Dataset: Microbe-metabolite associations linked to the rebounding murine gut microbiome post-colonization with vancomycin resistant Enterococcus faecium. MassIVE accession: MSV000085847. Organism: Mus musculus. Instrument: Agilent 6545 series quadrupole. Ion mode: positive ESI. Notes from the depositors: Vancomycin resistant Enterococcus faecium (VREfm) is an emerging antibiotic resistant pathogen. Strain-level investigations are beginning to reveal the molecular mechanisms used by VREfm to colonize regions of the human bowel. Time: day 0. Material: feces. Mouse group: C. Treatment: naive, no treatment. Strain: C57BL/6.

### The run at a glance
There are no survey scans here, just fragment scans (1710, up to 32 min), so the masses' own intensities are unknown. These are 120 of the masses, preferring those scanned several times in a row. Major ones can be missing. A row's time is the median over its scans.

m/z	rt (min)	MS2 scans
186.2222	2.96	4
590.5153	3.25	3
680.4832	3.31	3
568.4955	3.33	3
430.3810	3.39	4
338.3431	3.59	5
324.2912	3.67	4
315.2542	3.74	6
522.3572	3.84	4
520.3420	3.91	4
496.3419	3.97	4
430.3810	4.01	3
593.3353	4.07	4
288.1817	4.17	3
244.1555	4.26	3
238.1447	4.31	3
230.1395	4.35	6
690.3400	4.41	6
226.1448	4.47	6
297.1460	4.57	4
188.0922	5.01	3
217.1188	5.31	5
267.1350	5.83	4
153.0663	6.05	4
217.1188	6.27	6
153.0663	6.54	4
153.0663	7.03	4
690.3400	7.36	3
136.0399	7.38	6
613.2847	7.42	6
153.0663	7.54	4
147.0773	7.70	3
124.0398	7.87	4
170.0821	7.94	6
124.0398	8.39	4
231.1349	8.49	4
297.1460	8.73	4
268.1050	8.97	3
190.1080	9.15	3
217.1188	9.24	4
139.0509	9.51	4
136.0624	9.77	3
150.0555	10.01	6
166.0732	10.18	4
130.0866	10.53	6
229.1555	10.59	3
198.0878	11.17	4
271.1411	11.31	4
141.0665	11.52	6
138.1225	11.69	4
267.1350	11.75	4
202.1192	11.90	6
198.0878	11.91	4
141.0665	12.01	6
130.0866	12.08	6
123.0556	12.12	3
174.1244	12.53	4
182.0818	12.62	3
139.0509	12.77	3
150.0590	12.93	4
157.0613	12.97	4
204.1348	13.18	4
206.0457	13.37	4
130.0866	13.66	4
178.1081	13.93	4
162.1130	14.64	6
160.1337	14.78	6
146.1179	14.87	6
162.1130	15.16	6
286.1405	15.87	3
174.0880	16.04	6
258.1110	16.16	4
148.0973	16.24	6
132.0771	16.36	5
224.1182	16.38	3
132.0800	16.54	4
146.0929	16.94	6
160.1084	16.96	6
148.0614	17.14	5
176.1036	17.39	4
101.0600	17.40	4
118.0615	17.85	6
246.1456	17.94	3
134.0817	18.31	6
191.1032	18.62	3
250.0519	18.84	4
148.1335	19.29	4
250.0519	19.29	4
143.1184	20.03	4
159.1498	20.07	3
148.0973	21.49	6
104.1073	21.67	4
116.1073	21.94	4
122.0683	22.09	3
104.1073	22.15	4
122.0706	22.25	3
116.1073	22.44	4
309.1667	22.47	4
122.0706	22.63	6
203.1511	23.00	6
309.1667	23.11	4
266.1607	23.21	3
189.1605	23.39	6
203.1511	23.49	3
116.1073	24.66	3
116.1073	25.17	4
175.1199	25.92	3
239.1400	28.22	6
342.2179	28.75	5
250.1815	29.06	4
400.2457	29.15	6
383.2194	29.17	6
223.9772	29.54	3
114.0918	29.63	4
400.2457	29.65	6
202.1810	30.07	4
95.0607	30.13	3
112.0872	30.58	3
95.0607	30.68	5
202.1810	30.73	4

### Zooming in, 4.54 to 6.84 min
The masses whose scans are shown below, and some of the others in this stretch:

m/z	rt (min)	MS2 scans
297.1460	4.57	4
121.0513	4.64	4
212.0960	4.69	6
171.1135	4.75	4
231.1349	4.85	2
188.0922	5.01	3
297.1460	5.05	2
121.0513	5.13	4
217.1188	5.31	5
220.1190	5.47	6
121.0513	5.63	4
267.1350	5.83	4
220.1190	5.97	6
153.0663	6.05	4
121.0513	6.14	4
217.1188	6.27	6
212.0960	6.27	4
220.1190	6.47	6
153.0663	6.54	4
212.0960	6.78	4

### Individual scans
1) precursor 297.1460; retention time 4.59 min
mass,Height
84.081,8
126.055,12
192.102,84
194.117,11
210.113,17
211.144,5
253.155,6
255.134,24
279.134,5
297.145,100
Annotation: Ion C14H21N2O5+, likely [M+H]+ of C14H20N2O5; structure open. (p = 0.97). Class: Carboxylic acids and derivatives.
Peaks: 297.145 C14H21N2O5+ (precursor) | 279.134 C14H19N2O4+ (H2O lost) | 255.134 C12H19N2O4+ (C2H2O lost) | 253.155 C13H21N2O3+ (CO2 lost) | 211.144 C11H19N2O2+ (C3H2O3 lost) | 210.113 C11H16NO3+ (C3H5NO2 lost) | 194.117 C11H16NO2+ | 192.102 C11H14NO2+ | 126.055 C6H8NO2+ | 84.081 C5H10N+
Structure candidates for C14H20N2O5 [M+H]+, most likely first: CC(=O)NC(CCCCn1cc(O)c(=O)cc1C)C(=O)O (in silico) 0.07 | CC(=O)NC(CCCCn1ccc(=O)c(O)c1C)C(=O)O (in silico) 0.05 | CC(=O)NC(CCCCNCC(=O)c1ccco1)C(=O)O (in silico) 0.04 | something else 0.84

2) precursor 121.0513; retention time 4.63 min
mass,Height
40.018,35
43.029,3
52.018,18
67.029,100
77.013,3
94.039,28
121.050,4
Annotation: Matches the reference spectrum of Purine. Formula C5H4N4, ion [M+H]+, structure c1ncc2nc[nH]c2n1. Stereochemistry is not determined. Belongs to Organoheterocyclic compounds / Imidazopyrimidines.
Peaks: 121.050 C5H5N4+ (precursor) | 94.039 C4H4N3+ (HCN lost) | 67.029 C3H3N2+ (C2H2N2 lost) | 52.018 C3H2N+ (C2H3N3 lost) | 40.018 C2H2N+ (C3H3N3 lost)

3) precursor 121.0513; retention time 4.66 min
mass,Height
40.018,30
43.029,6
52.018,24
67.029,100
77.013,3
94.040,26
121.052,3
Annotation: Purine, C5H4N4, [M+H]+, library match (level 2). SMILES c1ncc2nc[nH]c2n1 Regioisomers cannot be ruled out by MS2. Class: Imidazopyrimidines.
Peaks: 121.052 C5H5N4+ (precursor) | 94.040 C4H4N3+ (HCN lost) | 67.029 C3H3N2+ (C2H2N2 lost) | 52.018 C3H2N+ (C2H3N3 lost) | 40.018 C2H2N+ (C3H3N3 lost)

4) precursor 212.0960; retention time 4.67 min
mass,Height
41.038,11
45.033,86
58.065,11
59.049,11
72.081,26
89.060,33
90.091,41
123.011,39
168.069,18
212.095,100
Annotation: The ion is C7H18NO4S+. (p = 0.98). Class: Organic sulfonic acids and derivatives.
Peaks: 212.095 C7H18NO4S+ (precursor) | 168.069 C5H14NO3S+ (C2H4O lost) | 123.011 C3H7O3S+ (C4H11NO lost) | 90.091 C4H12NO+ | 89.060 C4H9O2+ | 72.081 C4H10N+ | 59.049 C3H7O+ | 58.065 C3H8N+ | 45.033 C2H5O+ | 41.038 C3H5+

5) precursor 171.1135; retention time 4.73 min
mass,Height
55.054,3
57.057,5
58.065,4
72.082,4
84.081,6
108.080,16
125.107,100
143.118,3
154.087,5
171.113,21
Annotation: Ion C8H15N2O2+, likely [M+H]+ of C8H14N2O2; structure open. (p = 0.88). Class: Carboxylic acids and derivatives.
Peaks: 171.113 C8H15N2O2+ (precursor) | 154.087 C8H12NO2+ (NH3 lost) | 125.107 C7H13N2+ (CH2O2 lost) | 108.080 C7H10N+ (CH5NO2 lost) | 84.081 C5H10N+ (C3H5NO2 lost) | 58.065 C3H8N+

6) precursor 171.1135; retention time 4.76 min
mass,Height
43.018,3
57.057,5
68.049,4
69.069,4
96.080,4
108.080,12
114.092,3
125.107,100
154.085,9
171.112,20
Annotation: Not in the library, but it fragments like Levetiracetam acid (CCC(C(=O)O)N1CCCC1=O) offset by -0.9840 = +HN -O. That gives C8H14N2O2 ([M+H]+). The link is tentative.
Peaks: 171.112 C8H15N2O2+ (precursor) | 154.085 C8H12NO2+ (NH3 lost) | 125.107 C7H13N2+ (CH2O2 lost) | 68.049 C4H6N+

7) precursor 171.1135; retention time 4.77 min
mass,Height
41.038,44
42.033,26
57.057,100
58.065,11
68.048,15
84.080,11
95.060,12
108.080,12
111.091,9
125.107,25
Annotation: Ion C8H15N2O2+, likely [M+H]+ of C8H14N2O2; structure open. (p = 0.95).
Peaks: 125.107 C7H13N2+ (CH2O2 lost) | 111.091 C6H11N2+ (C2H4O2 lost) | 108.080 C7H10N+ (CH5NO2 lost) | 95.060 C5H7N2+ (C3H8O2 lost) | 84.080 C5H10N+ (C3H5NO2 lost) | 58.065 C3H8N+ | 42.033 C2H4N+ | 41.038 C3H5+

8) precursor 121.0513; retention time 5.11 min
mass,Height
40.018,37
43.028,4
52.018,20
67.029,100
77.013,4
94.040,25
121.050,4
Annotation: Purine, C5H4N4, [M+H]+, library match (level 2). SMILES c1ncc2nc[nH]c2n1. Compound class: Organoheterocyclic compounds / Imidazopyrimidines.
Peaks: 121.050 C5H5N4+ (precursor) | 94.040 C4H4N3+ (HCN lost) | 67.029 C3H3N2+ (C2H2N2 lost) | 52.018 C3H2N+ (C2H3N3 lost) | 40.018 C2H2N+ (C3H3N3 lost)

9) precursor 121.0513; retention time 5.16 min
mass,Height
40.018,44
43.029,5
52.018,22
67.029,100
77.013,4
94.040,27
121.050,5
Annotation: [M+H]+ of Purine (C5H4N4); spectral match. c1ncc2nc[nH]c2n1 A positional isomer or stereoisomer could give the same spectrum. Compound class: Imidazopyrimidines.
Peaks: 121.050 C5H5N4+ (precursor) | 94.040 C4H4N3+ (HCN lost) | 67.029 C3H3N2+ (C2H2N2 lost) | 52.018 C3H2N+ (C2H3N3 lost) | 40.018 C2H2N+ (C3H3N3 lost)

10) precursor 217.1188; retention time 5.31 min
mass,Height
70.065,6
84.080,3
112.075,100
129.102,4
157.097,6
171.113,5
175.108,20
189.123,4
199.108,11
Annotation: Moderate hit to 2,5-Bis(acetylamino)pentanoic acid, CC(=O)NCCCC(NC(C)=O)C(=O)O; C9H16N2O4 as [M+H]+. The formula is firmer than the structure. Class: Organic acids and derivatives / Carboxylic acids and derivatives.
Peaks: 199.108 C9H15N2O3+ (H2O lost) | 175.108 C7H15N2O3+ (C2H2O lost) | 171.113 C8H15N2O2+ (CH2O2 lost) | 157.097 C7H13N2O2+ (C2H4O2 lost) | 129.102 C6H13N2O+ (C3H4O3 lost) | 112.075 C6H10NO+ | 84.080 C5H10N+ | 70.065 C4H8N+

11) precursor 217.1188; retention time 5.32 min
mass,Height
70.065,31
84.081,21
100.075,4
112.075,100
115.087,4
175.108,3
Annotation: C9H16N2O4, seen as [M+H]+. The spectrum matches 2,5-Bis(acetylamino)pentanoic acid, CC(=O)NCCCC(NC(C)=O)C(=O)O (MSI level 2). Compound class: Carboxylic acids and derivatives.
Peaks: 175.108 C7H15N2O3+ (C2H2O lost) | 115.087 C5H11N2O+ | 112.075 C6H10NO+ | 84.081 C5H10N+ | 70.065 C4H8N+

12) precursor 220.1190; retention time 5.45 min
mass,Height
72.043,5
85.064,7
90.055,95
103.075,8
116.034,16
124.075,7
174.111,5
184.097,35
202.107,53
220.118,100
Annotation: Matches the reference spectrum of pantothenic acid. Formula C9H17NO5, ion [M+H]+, structure CC(C)(CO)C(O)C(=O)NCCC(=O)O. Belongs to Organooxygen compounds.
Peaks: 220.118 C9H18NO5+ (precursor) | 202.107 C9H16NO4+ (H2O lost) | 184.097 C9H14NO3+ (2 H2O lost) | 124.075 C7H10NO+ | 116.034 C4H6NO3+ (*C(=O)NCCC(=O)O) | 103.075 C5H11O2+ (*C(O)C(C)(C)CO) | 90.055 C3H8NO2+ | 85.064 C5H9O+ | 72.043 C3H6NO+

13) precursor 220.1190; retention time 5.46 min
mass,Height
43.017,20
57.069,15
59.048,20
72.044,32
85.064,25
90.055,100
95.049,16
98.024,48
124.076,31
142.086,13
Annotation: [M+H]+, C9H17NO5, CC(C)(CO)C(O)C(=O)NCCC(=O)O, pantothenic acid [level 2] A positional isomer or stereoisomer could give the same spectrum. Class: Organooxygen compounds.
Peaks: 142.086 C7H12NO2+ (C2H6O3 lost) | 124.076 C7H10NO+ | 98.024 C4H4NO2+ | 95.049 C6H7O+ | 90.055 C3H8NO2+ | 85.064 C5H9O+ | 72.044 C3H6NO+ | 59.048 C3H7O+ | 57.069 C4H9+ | 43.017 C2H3O+

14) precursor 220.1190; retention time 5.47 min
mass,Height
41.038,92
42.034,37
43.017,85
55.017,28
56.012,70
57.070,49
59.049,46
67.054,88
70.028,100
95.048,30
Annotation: Level 2: pantothenic acid | C9H17NO5 | [M+H]+ | CC(C)(CO)C(O)C(=O)NCCC(=O)O. Class: Organic oxygen compounds > Organooxygen compounds.
Peaks: 95.048 C6H7O+ | 70.028 C3H4NO+ | 67.054 C5H7+ | 59.049 C3H7O+ | 57.070 C4H9+ | 56.012 C2H2NO+ | 55.017 C3H3O+ | 43.017 C2H3O+ | 42.034 C2H4N+ | 41.038 C3H5+

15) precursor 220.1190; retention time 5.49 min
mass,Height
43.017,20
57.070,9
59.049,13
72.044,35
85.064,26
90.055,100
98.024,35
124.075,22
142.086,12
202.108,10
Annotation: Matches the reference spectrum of pantothenic acid. Formula C9H17NO5, ion [M+H]+, structure CC(C)(CO)C(O)C(=O)NCCC(=O)O. Belongs to Organic oxygen compounds > Organooxygen compounds.
Peaks: 202.108 C9H16NO4+ (H2O lost) | 142.086 C7H12NO2+ (C2H6O3 lost) | 124.075 C7H10NO+ | 98.024 C4H4NO2+ | 90.055 C3H8NO2+ | 85.064 C5H9O+ | 72.044 C3H6NO+ | 59.049 C3H7O+ | 57.070 C4H9+ | 43.017 C2H3O+

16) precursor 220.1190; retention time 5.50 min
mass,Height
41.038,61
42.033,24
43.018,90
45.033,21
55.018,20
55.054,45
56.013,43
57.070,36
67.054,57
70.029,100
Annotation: Level 2: pantothenic acid | C9H17NO5 | [M+H]+ | N(CCC(=O)O)C(=O)C(O)C(C)(C)CO. Class: Organic oxygen compounds > Organooxygen compounds.
Peaks: 70.029 C3H4NO+ | 67.054 C5H7+ | 57.070 C4H9+ | 56.013 C2H2NO+ | 55.054 C4H7+ | 55.018 C3H3O+ | 45.033 C2H5O+ | 43.018 C2H3O+ | 42.033 C2H4N+ | 41.038 C3H5+

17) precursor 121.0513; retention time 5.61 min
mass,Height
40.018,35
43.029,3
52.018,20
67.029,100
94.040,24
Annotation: Putatively Purine (C5H4N4, [M+H]+): c1ncc2nc[nH]c2n1 Isomers are not excluded. (Organoheterocyclic compounds > Imidazopyrimidines).
Peaks: 94.040 C4H4N3+ (HCN lost) | 67.029 C3H3N2+ (C2H2N2 lost) | 52.018 C3H2N+ (C2H3N3 lost) | 40.018 C2H2N+ (C3H3N3 lost)

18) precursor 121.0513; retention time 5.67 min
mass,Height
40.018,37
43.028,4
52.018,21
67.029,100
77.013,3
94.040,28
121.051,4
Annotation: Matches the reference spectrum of Purine. Formula C5H4N4, ion [M+H]+, structure c1ncc2nc[nH]c2n1. Regioisomers cannot be ruled out by MS2. (Imidazopyrimidines).
Peaks: 121.051 C5H5N4+ (precursor) | 94.040 C4H4N3+ (HCN lost) | 67.029 C3H3N2+ (C2H2N2 lost) | 52.018 C3H2N+ (C2H3N3 lost) | 40.018 C2H2N+ (C3H3N3 lost)

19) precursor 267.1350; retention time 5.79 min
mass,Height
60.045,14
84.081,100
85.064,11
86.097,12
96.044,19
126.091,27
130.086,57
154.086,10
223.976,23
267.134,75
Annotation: The ion is C13H19N2O4+. (p = 0.96). Class: Carboxylic acids and derivatives.
Peaks: 267.134 C13H19N2O4+ (precursor) | 154.086 C8H12NO2+ | 130.086 C6H12NO2+ | 126.091 C7H12NO+ | 96.044 C5H6NO+ | 86.097 C5H12N+ | 85.064 C5H9O+ | 84.081 C5H10N+ | 60.045 C2H6NO+
Structure candidates for C13H18N2O4 [M+H]+, most likely first: CC(=O)NC(CCCCn1ccc(=O)cc1)C(=O)O (in silico) 0.12 | CC(=O)NC(CCCC[n+]1cccc(O)c1)C(=O)[O-] (in silico) 0.03 | something else 0.85

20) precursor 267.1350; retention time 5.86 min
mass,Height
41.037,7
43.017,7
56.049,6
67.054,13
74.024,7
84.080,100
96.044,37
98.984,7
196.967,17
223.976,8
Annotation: Tentative composition C13H19N2O4+. (p = 0.82). Class: Carboxylic acids and derivatives.
Peaks: 96.044 C5H6NO+ | 84.080 C5H10N+ | 74.024 C2H4NO2+ | 67.054 C5H7+ | 56.049 C3H6N+ | 43.017 C2H3O+

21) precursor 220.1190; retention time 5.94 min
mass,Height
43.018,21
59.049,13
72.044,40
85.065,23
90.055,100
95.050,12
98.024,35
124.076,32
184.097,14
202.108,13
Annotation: Putatively pantothenic acid (C9H17NO5, [M+H]+): CC(C)(CO)C(O)C(=O)NCCC(=O)O. Class: Organic oxygen compounds > Organooxygen compounds.
Peaks: 202.108 C9H16NO4+ (H2O lost) | 184.097 C9H14NO3+ (2 H2O lost) | 124.076 C7H10NO+ | 98.024 C4H4NO2+ | 90.055 C3H8NO2+ | 85.065 C5H9O+ | 72.044 C3H6NO+ | 59.049 C3H7O+ | 43.018 C2H3O+

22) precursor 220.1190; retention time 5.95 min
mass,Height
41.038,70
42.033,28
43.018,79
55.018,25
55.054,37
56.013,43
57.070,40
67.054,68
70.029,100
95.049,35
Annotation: [M+H]+ of pantothenic acid (C9H17NO5); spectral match. CC(C)(CO)C(O)C(=O)NCCC(=O)O. (Organooxygen compounds).
Peaks: 95.049 C6H7O+ | 70.029 C3H4NO+ | 67.054 C5H7+ | 57.070 C4H9+ | 56.013 C2H2NO+ | 55.054 C4H7+ | 55.018 C3H3O+ | 43.018 C2H3O+ | 42.033 C2H4N+ | 41.038 C3H5+

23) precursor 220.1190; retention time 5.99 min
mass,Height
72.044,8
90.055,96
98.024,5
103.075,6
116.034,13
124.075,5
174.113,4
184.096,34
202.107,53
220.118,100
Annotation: Neutral formula C9H17NO5 ([M+H]+); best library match pantothenic acid, SMILES CC(C)(CO)C(O)C(=O)NCCC(=O)O. Belongs to Organooxygen compounds.
Peaks: 220.118 C9H18NO5+ (precursor) | 202.107 C9H16NO4+ (H2O lost) | 184.096 C9H14NO3+ (2 H2O lost) | 174.113 C8H16NO3+ (CH2O2 lost) | 124.075 C7H10NO+ | 116.034 C4H6NO3+ (*C(=O)NCCC(=O)O) | 103.075 C5H11O2+ (*C(O)C(C)(C)CO) | 98.024 C4H4NO2+ | 90.055 C3H8NO2+ | 72.044 C3H6NO+

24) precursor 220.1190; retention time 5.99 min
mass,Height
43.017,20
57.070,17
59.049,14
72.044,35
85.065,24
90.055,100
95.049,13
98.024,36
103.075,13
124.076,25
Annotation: pantothenic acid, C9H17NO5, [M+H]+, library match (level 2). SMILES OC(C(=O)NCCC(=O)O)C(C)(C)CO Isomers are not excluded. (Organic oxygen compounds / Organooxygen compounds).
Peaks: 124.076 C7H10NO+ | 103.075 C5H11O2+ (*C(O)C(C)(C)CO) | 98.024 C4H4NO2+ | 95.049 C6H7O+ | 90.055 C3H8NO2+ | 85.065 C5H9O+ | 72.044 C3H6NO+ | 59.049 C3H7O+ | 57.070 C4H9+ | 43.017 C2H3O+

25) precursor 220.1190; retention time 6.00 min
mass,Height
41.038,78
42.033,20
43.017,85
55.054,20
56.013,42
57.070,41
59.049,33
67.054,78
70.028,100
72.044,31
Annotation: Neutral formula C9H17NO5 ([M+H]+); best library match pantothenic acid, SMILES CC(C)(CO)C(O)C(=O)NCCC(=O)O. Stereochemistry is not determined. Belongs to Organic oxygen compounds > Organooxygen compounds.
Peaks: 72.044 C3H6NO+ | 70.028 C3H4NO+ | 67.054 C5H7+ | 59.049 C3H7O+ | 57.070 C4H9+ | 56.013 C2H2NO+ | 55.054 C4H7+ | 43.017 C2H3O+ | 42.033 C2H4N+ | 41.038 C3H5+

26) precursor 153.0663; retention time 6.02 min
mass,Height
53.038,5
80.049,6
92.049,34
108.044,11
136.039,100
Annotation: [M+H]+ of C7H8N2O2; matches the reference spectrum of Cn1ccc(=O)c(C(N)=O)c1. Stereochemistry is not determined. (Organoheterocyclic compounds / Pyridines and derivatives).
Peaks: 136.039 C7H6NO2+ (NH3 lost) | 108.044 C6H6NO+ (CH3NO lost) | 92.049 C6H6N+ (CH3NO2 lost) | 80.049 C5H6N+ (C2H3NO2 lost) | 53.038 C4H5+

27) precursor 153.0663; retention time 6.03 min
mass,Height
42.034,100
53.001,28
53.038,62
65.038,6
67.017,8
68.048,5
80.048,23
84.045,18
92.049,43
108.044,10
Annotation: C7H8N2O2, [M+H]+, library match (level 2). SMILES Cn1ccc(=O)c(C(N)=O)c1. Compound class: Organoheterocyclic compounds > Pyridines and derivatives.
Peaks: 108.044 C6H6NO+ (CH3NO lost) | 92.049 C6H6N+ (CH3NO2 lost) | 84.045 C4H6NO+ (C3H3NO lost) | 80.048 C5H6N+ (C2H3NO2 lost) | 67.017 C4H3O+ (C3H6N2O lost) | 53.038 C4H5+ | 53.001 C3HO+ | 42.034 C2H4N+

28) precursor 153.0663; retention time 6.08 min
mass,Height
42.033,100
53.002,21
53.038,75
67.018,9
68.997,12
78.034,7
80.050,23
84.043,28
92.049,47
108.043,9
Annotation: Level 2: C7H8N2O2 | [M+H]+ | Cn1ccc(=O)c(C(N)=O)c1. Belongs to Pyridines and derivatives.
Peaks: 92.049 C6H6N+ (CH3NO2 lost) | 80.050 C5H6N+ (C2H3NO2 lost) | 78.034 C5H4N+ (C2H5NO2 lost) | 67.018 C4H3O+ (C3H6N2O lost) | 53.038 C4H5+ | 53.002 C3HO+ | 42.033 C2H4N+

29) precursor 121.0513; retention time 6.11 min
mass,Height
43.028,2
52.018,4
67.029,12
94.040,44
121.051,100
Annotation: Level 2: Purine | C5H4N4 | [M+H]+ | c1ncc2nc[nH]c2n1. (Imidazopyrimidines).
Peaks: 121.051 C5H5N4+ (precursor) | 94.040 C4H4N3+ (HCN lost) | 67.029 C3H3N2+ (C2H2N2 lost) | 52.018 C3H2N+ (C2H3N3 lost)

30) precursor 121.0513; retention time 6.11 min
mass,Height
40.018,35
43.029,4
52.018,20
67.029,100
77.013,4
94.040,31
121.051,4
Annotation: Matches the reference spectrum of Purine. Formula C5H4N4, ion [M+H]+, structure c1ncc2nc[nH]c2n1. Belongs to Imidazopyrimidines.
Peaks: 121.051 C5H5N4+ (precursor) | 94.040 C4H4N3+ (HCN lost) | 67.029 C3H3N2+ (C2H2N2 lost) | 52.018 C3H2N+ (C2H3N3 lost) | 40.018 C2H2N+ (C3H3N3 lost)

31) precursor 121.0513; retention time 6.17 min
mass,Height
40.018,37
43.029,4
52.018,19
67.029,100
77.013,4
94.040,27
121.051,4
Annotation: Putatively Purine (C5H4N4, [M+H]+): c1ncc2nc[nH]c2n1 Stereochemistry is not determined. (Organoheterocyclic compounds > Imidazopyrimidines).
Peaks: 121.051 C5H5N4+ (precursor) | 94.040 C4H4N3+ (HCN lost) | 67.029 C3H3N2+ (C2H2N2 lost) | 52.018 C3H2N+ (C2H3N3 lost) | 40.018 C2H2N+ (C3H3N3 lost)

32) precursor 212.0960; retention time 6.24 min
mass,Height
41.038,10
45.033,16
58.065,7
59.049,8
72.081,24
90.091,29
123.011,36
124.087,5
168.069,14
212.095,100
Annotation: The ion is C7H18NO4S+. (p = 1.00). Class: Organic sulfonic acids and derivatives.
Peaks: 212.095 C7H18NO4S+ (precursor) | 168.069 C5H14NO3S+ (C2H4O lost) | 123.011 C3H7O3S+ (C4H11NO lost) | 90.091 C4H12NO+ | 72.081 C4H10N+ | 59.049 C3H7O+ | 58.065 C3H8N+ | 45.033 C2H5O+ | 41.038 C3H5+

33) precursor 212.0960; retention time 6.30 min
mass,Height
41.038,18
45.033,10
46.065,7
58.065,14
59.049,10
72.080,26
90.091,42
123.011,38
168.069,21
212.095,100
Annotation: The ion is C7H18NO4S+. (p = 1.00). Class: Organic sulfonic acids and derivatives.
Peaks: 212.095 C7H18NO4S+ (precursor) | 168.069 C5H14NO3S+ (C2H4O lost) | 123.011 C3H7O3S+ (C4H11NO lost) | 90.091 C4H12NO+ | 72.080 C4H10N+ | 59.049 C3H7O+ | 58.065 C3H8N+ | 46.065 C2H8N+ | 45.033 C2H5O+ | 41.038 C3H5+

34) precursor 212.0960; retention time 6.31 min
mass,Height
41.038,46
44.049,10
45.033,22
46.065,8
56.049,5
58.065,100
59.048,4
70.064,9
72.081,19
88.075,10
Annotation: [M]+ of C7H18NO4S, probably C[N+](C)(CCO)CCCS(=O)(=O)[O-]. (p = 0.81). Class: Organic sulfonic acids and derivatives.
Peaks: 88.075 C4H10NO+ | 72.081 C4H10N+ | 70.064 C4H8N+ | 59.048 C3H7O+ | 58.065 C3H8N+ dimethyliminium | 56.049 C3H6N+ | 46.065 C2H8N+ | 45.033 C2H5O+ | 44.049 C2H6N+ | 41.038 C3H5+
Structure candidates for C7H17NO4S [M]+, most likely first: C[N+](C)(CCO)CCCS(=O)(=O)[O-] 0.81 | something else 0.19

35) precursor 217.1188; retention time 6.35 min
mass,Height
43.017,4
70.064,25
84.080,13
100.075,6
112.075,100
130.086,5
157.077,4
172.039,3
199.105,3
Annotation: Ion C9H17N2O4+, likely [M+H]+ of C9H16N2O4; structure open. (p = 0.93). Class: Carboxylic acids and derivatives.
Peaks: 130.086 C6H12NO2+ (C3H5NO2 lost) | 112.075 C6H10NO+ | 100.075 C5H10NO+ | 84.080 C5H10N+ | 70.064 C4H8N+ | 43.017 C2H3O+

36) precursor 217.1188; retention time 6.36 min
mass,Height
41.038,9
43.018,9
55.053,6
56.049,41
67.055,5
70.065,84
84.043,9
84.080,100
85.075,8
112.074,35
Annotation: [M+H]+ of C9H16N2O4; a weak lead is 2,5-Bis(acetylamino)pentanoic acid, CC(=O)NCCCC(NC(C)=O)C(=O)O or something close to it. (p = 0.62). Class: Carboxylic acids and derivatives.
Peaks: 84.080 C5H10N+ | 84.043 C4H6NO+ | 70.065 C4H8N+ | 67.055 C5H7+ | 56.049 C3H6N+ | 55.053 C4H7+ | 43.018 C2H3O+ | 41.038 C3H5+
Structure candidates for C9H16N2O4 [M+H]+, most likely first: 2,5-Bis(acetylamino)pentanoic acid, CC(=O)NCCCC(NC(C)=O)C(=O)O 0.20 | 2-acetamido-6-formamidohexanoic acid, CC(=O)NC(CCCCNC=O)C(=O)O (in silico) 0.05 | 6-acetamido-2-formamidohexanoic acid, CC(=O)NCCCCC(NC=O)C(=O)O 0.04 | something else 0.71

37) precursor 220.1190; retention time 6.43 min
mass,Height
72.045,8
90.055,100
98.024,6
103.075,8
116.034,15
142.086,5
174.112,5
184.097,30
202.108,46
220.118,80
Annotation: [M+H]+ of pantothenic acid (C9H17NO5); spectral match. CC(C)(CO)C(O)C(=O)NCCC(=O)O. Class: Organic oxygen compounds > Organooxygen compounds.
Peaks: 220.118 C9H18NO5+ (precursor) | 202.108 C9H16NO4+ (H2O lost) | 184.097 C9H14NO3+ (2 H2O lost) | 174.112 C8H16NO3+ (CH2O2 lost) | 142.086 C7H12NO2+ (C2H6O3 lost) | 116.034 C4H6NO3+ (*C(=O)NCCC(=O)O) | 103.075 C5H11O2+ (*C(O)C(C)(C)CO) | 98.024 C4H4NO2+ | 90.055 C3H8NO2+ | 72.045 C3H6NO+

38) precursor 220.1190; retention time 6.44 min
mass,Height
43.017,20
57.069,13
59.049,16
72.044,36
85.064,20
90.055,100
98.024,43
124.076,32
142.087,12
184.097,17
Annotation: pantothenic acid, C9H17NO5, [M+H]+, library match (level 2). SMILES O=C(NCCC(=O)O)C(O)C(C)(C)CO Isomers are not excluded. (Organic oxygen compounds > Organooxygen compounds).
Peaks: 184.097 C9H14NO3+ (2 H2O lost) | 142.087 C7H12NO2+ (C2H6O3 lost) | 124.076 C7H10NO+ | 98.024 C4H4NO2+ | 90.055 C3H8NO2+ | 85.064 C5H9O+ | 72.044 C3H6NO+ | 59.049 C3H7O+ | 57.069 C4H9+ | 43.017 C2H3O+

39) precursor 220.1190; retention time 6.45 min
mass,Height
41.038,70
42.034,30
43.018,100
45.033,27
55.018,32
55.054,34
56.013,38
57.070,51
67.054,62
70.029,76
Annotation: Level 2: pantothenic acid | C9H17NO5 | [M+H]+ | CC(C)(CO)C(O)C(=O)NCCC(=O)O No standard was run, so an isomer is possible. (Organic oxygen compounds / Organooxygen compounds).
Peaks: 70.029 C3H4NO+ | 67.054 C5H7+ | 57.070 C4H9+ | 56.013 C2H2NO+ | 55.054 C4H7+ | 55.018 C3H3O+ | 45.033 C2H5O+ | 43.018 C2H3O+ | 42.034 C2H4N+ | 41.038 C3H5+

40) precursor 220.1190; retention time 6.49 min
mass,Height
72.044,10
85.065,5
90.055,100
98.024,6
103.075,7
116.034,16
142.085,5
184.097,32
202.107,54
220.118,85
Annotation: [M+H]+, C9H17NO5, CC(C)(CO)C(O)C(=O)NCCC(=O)O, pantothenic acid [level 2] A positional isomer or stereoisomer could give the same spectrum. Compound class: Organic oxygen compounds > Organooxygen compounds.
Peaks: 220.118 C9H18NO5+ (precursor) | 202.107 C9H16NO4+ (H2O lost) | 184.097 C9H14NO3+ (2 H2O lost) | 142.085 C7H12NO2+ (C2H6O3 lost) | 116.034 C4H6NO3+ (*C(=O)NCCC(=O)O) | 103.075 C5H11O2+ (*C(O)C(C)(C)CO) | 98.024 C4H4NO2+ | 90.055 C3H8NO2+ | 85.065 C5H9O+ | 72.044 C3H6NO+

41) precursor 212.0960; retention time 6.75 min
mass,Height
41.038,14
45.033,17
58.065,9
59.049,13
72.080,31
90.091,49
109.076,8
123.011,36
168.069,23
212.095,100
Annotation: The ion is C7H18NO4S+. (p = 1.00). Class: Organic sulfonic acids and derivatives.
Peaks: 212.095 C7H18NO4S+ (precursor) | 168.069 C5H14NO3S+ (C2H4O lost) | 123.011 C3H7O3S+ (C4H11NO lost) | 90.091 C4H12NO+ | 72.080 C4H10N+ | 59.049 C3H7O+ | 58.065 C3H8N+ | 45.033 C2H5O+ | 41.038 C3H5+

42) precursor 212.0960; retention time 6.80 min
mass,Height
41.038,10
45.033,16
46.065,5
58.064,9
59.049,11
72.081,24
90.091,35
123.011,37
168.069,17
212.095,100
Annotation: The ion is C7H18NO4S+. (p = 1.00). Class: Organic sulfonic acids and derivatives.
Peaks: 212.095 C7H18NO4S+ (precursor) | 168.069 C5H14NO3S+ (C2H4O lost) | 123.011 C3H7O3S+ (C4H11NO lost) | 90.091 C4H12NO+ | 72.081 C4H10N+ | 59.049 C3H7O+ | 58.064 C3H8N+ | 46.065 C2H8N+ | 45.033 C2H5O+ | 41.038 C3H5+

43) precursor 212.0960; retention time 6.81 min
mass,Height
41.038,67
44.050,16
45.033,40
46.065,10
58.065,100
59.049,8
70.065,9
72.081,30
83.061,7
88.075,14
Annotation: [M]+ of C7H18NO4S, probably C[N+](C)(CCO)CCCS(=O)(=O)[O-]. (p = 0.80). Class: Organic sulfonic acids and derivatives.
Peaks: 88.075 C4H10NO+ | 72.081 C4H10N+ | 70.065 C4H8N+ | 59.049 C3H7O+ | 58.065 C3H8N+ dimethyliminium | 46.065 C2H8N+ | 45.033 C2H5O+ | 44.050 C2H6N+ | 41.038 C3H5+
Structure candidates for C7H17NO4S [M]+, most likely first: C[N+](C)(CCO)CCCS(=O)(=O)[O-] 0.80 | something else 0.20

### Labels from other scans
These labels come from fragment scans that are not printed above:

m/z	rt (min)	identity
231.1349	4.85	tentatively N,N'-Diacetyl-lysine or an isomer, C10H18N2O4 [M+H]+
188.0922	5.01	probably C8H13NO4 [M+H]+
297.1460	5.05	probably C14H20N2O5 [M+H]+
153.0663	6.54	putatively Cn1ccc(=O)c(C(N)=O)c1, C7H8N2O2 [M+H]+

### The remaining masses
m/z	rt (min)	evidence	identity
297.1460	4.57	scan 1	probably C14H20N2O5 [M+H]+
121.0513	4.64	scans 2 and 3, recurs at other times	putatively Purine, C5H4N4 [M+H]+ (perhaps background, or a peak's tail)
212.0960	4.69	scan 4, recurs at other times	C7H18NO4S+ (perhaps background, or a peak's tail)
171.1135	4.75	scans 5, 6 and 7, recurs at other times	probably C8H14N2O2 [M+H]+ (perhaps background, or a peak's tail)
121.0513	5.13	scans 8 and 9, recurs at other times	putatively Purine, C5H4N4 [M+H]+ (perhaps background, or a peak's tail)
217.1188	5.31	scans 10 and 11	putatively 2,5-Bis(acetylamino)pentanoic acid, C9H16N2O4 [M+H]+
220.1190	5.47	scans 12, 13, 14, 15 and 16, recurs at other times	putatively pantothenic acid, C9H17NO5 [M+H]+ (perhaps background, or a peak's tail)
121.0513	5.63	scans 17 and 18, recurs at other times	putatively Purine, C5H4N4 [M+H]+ (perhaps background, or a peak's tail)
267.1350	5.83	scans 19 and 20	C13H19N2O4+
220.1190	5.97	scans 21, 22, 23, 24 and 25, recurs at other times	putatively pantothenic acid, C9H17NO5 [M+H]+ (perhaps background, or a peak's tail)
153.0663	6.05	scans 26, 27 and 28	putatively Cn1ccc(=O)c(C(N)=O)c1, C7H8N2O2 [M+H]+
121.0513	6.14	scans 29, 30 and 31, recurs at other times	putatively Purine, C5H4N4 [M+H]+ (perhaps background, or a peak's tail)
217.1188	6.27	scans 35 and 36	tentatively 2,5-Bis(acetylamino)pentanoic acid or an isomer, C9H16N2O4 [M+H]+
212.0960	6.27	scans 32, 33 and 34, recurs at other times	likely C[N+](C)(CCO)CCCS(=O)(=O)[O-], C7H18NO4S [M]+, usually a lab contaminant (perhaps background, or a peak's tail)
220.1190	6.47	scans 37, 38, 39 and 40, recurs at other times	putatively pantothenic acid, C9H17NO5 [M+H]+ (perhaps background, or a peak's tail)
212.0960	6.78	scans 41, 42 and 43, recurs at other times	likely C[N+](C)(CCO)CCCS(=O)(=O)[O-], C7H18NO4S [M]+, usually a lab contaminant (perhaps background, or a peak's tail)